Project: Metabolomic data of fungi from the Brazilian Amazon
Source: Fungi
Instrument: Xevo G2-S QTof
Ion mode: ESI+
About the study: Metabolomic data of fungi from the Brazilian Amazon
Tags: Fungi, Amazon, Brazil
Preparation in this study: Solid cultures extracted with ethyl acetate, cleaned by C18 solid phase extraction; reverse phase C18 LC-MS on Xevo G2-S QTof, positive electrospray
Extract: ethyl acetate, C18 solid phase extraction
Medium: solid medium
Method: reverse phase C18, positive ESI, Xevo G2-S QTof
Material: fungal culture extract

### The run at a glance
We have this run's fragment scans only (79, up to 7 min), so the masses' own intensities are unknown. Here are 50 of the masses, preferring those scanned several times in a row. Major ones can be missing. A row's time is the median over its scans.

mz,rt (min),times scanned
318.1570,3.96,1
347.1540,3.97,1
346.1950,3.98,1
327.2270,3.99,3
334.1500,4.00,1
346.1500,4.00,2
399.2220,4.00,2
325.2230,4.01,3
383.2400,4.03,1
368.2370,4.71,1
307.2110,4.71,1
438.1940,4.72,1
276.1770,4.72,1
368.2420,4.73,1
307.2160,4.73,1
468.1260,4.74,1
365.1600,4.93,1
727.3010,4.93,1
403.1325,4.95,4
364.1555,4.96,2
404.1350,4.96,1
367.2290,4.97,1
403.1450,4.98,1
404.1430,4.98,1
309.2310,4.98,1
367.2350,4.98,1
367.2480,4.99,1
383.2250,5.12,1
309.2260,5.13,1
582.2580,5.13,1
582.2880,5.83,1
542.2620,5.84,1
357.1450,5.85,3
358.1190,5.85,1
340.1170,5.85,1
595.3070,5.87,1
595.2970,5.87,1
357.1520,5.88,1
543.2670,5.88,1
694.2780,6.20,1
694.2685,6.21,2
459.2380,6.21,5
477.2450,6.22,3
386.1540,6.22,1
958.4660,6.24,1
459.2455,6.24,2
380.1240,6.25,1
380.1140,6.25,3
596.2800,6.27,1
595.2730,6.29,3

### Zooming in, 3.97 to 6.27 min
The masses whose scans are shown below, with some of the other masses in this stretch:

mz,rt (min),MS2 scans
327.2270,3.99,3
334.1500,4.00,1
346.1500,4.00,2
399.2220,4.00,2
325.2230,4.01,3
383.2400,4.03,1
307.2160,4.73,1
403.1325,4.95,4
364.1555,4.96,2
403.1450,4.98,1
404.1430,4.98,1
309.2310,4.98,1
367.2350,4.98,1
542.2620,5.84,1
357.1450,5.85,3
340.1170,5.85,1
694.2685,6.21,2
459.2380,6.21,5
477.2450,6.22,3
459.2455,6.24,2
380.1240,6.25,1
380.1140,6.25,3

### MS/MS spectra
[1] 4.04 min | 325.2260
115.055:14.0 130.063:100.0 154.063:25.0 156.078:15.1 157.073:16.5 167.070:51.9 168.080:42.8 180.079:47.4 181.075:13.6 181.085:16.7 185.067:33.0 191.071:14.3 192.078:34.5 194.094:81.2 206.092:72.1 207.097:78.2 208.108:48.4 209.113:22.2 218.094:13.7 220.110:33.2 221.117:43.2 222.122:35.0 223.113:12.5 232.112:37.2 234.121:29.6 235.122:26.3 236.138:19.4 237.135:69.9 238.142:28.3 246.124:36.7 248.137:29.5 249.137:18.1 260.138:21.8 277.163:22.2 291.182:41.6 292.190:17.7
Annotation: Tentative composition C21H29N2O+. Much of the strong signal is not assigned to this ion.

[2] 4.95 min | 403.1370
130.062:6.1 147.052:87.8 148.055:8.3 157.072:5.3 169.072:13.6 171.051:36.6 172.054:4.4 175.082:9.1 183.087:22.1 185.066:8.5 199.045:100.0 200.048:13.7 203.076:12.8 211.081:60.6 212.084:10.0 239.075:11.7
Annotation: Likely formula C22H18N4O4 ([M+H]+, ion C22H19N4O4+). Confidence 0.89.
Fragment ions: 130.062 C4H8N3O2+; 157.072 C5H9N4O2+; 169.072 C6H9N4O2+; 171.051 C5H7N4O3+; 183.087 C7H11N4O2+; 185.066 C6H9N4O3+; 199.045 C6H7N4O4+; 203.076 C6H11N4O4+; 211.081 C8H11N4O3+ loss of C14H8O
Chance of each structure for C22H18N4O4 [M+H]+: chaetominine, CC1C(=O)N2c3ccccc3C3(O)CC(n4cnc5ccccc5c4=O)C(=O)N1C23: 40%; Tryptoquivaline F, CC1NC2N(C1=O)c1ccccc1C21CC(n2cnc3ccccc3c2=O)C(=O)O1: 12%; not listed: 48%

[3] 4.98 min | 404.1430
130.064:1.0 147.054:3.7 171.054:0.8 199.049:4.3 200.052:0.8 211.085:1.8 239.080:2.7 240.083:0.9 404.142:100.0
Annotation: Composition C22H19N4O4+; not identified further. What was isolated is the M+1 isotope of that ion.

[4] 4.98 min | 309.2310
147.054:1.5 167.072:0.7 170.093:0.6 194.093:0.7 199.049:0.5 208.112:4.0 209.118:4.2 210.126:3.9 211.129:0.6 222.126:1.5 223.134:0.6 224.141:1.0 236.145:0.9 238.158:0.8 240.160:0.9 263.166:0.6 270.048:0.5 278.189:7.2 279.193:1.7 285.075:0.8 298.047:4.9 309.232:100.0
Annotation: Tentative composition C21H29N2+.

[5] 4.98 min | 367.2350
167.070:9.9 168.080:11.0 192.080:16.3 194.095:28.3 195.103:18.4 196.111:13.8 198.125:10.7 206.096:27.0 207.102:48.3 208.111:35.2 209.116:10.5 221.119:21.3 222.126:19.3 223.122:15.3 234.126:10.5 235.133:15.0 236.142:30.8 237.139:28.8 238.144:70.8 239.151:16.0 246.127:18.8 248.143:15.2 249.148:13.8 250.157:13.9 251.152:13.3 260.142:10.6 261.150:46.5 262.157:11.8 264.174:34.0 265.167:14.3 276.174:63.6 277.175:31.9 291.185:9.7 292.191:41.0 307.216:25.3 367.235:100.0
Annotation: [M+H]+ of C23H30N2O2, probably Fumigaclavine C, C=CC(C)(C)c1[nH]c2cccc3c2c1CC1C3C(OC(C)=O)C(C)CN1C.

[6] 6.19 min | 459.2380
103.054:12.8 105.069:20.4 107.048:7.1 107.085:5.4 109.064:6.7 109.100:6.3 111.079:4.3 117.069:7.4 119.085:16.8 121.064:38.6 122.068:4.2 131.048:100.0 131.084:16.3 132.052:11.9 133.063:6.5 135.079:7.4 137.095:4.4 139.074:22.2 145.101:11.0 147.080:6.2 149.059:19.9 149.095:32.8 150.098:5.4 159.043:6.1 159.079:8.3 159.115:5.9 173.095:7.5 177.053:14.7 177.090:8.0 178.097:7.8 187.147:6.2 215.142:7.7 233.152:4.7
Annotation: Fumagillin, COC1C(OC(=O)C=CC=CC=CC=CC(=O)O)CCC2(CO2)C1C1(C)OC1CC=C(C)C or a close isomer (C26H34O7, [M+H]+). Confidence 1.00.
Fragment ions: 103.054 C8H7+; 105.069 C8H9+; 107.048 C7H7O+; 107.085 C8H11+; 109.064 C7H9O+; 109.100 C8H13+; 117.069 C9H9+; 119.085 C9H11+; 121.064 C8H9O+; 131.048 C9H7O+; 137.095 C9H13O+; 139.074 C8H11O2+; 145.101 C11H13+; 147.080 C10H11O+; 149.095 C10H13O+; 177.090 C11H13O2+; 215.142 C15H19O+
Chance of each structure for C26H34O7 [M+H]+: Fumagillin, COC1C(OC(=O)C=CC=CC=CC=CC(=O)O)CCC2(CO2)C1C1(C)OC1CC=C(C)C: 23%; COC1C(OC(=O)C=CC=CC=CC=CC(=O)O)CC2(CO2)CC1C1(C)OC1CC=C(C)C: 3%; not listed: 74%

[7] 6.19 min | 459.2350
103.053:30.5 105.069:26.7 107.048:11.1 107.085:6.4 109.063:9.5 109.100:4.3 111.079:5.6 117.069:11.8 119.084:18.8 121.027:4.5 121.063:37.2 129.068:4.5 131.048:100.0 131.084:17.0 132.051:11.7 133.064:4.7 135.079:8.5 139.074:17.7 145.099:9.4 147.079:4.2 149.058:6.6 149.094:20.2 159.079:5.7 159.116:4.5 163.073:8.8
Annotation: Composition C26H35O7+; not identified further.

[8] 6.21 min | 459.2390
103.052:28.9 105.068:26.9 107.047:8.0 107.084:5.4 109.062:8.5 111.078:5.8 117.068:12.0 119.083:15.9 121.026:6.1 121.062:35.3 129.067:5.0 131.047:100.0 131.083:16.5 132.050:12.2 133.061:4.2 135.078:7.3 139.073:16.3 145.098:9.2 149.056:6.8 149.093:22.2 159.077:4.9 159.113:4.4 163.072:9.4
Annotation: Composition C26H35O7+; not identified further. A better scan would help confirm this. Much of the strong signal is not assigned to this ion.

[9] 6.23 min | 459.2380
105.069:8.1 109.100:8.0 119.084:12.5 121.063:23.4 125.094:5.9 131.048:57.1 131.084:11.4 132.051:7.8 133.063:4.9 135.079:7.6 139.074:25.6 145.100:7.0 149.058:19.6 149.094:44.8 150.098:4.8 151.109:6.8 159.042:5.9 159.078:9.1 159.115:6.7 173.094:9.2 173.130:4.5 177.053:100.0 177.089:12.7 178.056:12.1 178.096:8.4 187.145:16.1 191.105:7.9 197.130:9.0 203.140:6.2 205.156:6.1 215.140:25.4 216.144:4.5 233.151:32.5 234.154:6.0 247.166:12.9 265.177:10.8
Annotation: Composition C26H35O7+; not identified further. Much of the strong signal is not assigned to this ion.

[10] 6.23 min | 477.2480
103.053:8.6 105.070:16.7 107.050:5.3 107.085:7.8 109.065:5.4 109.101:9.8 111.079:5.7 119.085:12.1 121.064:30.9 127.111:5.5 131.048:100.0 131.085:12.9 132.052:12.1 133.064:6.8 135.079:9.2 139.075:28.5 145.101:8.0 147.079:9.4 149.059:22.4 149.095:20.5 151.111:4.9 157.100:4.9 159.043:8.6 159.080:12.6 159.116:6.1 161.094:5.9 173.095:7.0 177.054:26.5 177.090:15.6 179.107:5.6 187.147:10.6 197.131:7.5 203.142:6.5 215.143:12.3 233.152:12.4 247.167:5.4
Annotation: Tentative composition C26H37O8+. This ion alone may not settle the call. Confidence 0.90.
Fragment ions: 103.053 C8H7+; 105.070 C8H9+; 107.050 C7H7O+; 107.085 C8H11+; 109.065 C7H9O+; 109.101 C8H13+; 119.085 C9H11+; 121.064 C8H9O+; 131.048 C9H7O+; 131.085 C10H11+; 133.064 C9H9O+; 139.075 C8H11O2+; 145.101 C11H13+; 147.079 C10H11O+; 149.059 C9H9O2+; 157.100 C12H13+; 159.080 C11H11O+; 159.116 C12H15+; 177.054 C10H9O3+; 179.107 C11H15O2+; 187.147 C14H19+; 197.131 C15H17+; 203.142 C14H19O+; 215.143 C15H19O+; 233.152 C15H21O2+

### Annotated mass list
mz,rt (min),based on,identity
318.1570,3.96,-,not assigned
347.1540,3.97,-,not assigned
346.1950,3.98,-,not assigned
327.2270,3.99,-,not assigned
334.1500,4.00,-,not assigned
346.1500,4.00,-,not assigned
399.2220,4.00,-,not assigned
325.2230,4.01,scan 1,tentatively C21H29N2O+ (the spectrum may be mixed)
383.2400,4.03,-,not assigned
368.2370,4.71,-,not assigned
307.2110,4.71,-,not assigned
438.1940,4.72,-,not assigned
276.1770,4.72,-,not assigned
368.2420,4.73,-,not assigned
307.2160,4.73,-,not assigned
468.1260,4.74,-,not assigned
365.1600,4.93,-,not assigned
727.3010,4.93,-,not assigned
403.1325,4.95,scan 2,probably C22H18N4O4 [M+H]+
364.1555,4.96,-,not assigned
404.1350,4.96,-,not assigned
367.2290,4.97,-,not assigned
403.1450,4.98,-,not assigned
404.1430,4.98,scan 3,perhaps an isotope peak of C22H19N4O4+
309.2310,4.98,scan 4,tentatively C21H29N2+
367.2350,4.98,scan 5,"likely Fumigaclavine C, C23H30N2O2 [M+H]+"
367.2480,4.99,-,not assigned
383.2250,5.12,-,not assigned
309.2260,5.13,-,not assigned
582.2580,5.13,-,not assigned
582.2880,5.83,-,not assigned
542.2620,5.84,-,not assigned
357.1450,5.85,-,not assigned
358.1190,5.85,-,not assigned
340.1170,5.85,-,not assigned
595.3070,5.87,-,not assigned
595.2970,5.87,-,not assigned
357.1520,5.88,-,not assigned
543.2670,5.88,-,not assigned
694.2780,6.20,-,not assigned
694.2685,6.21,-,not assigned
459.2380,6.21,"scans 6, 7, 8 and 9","Fumagillin or an isomer, C26H34O7 [M+H]+"
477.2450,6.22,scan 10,tentatively C26H37O8+
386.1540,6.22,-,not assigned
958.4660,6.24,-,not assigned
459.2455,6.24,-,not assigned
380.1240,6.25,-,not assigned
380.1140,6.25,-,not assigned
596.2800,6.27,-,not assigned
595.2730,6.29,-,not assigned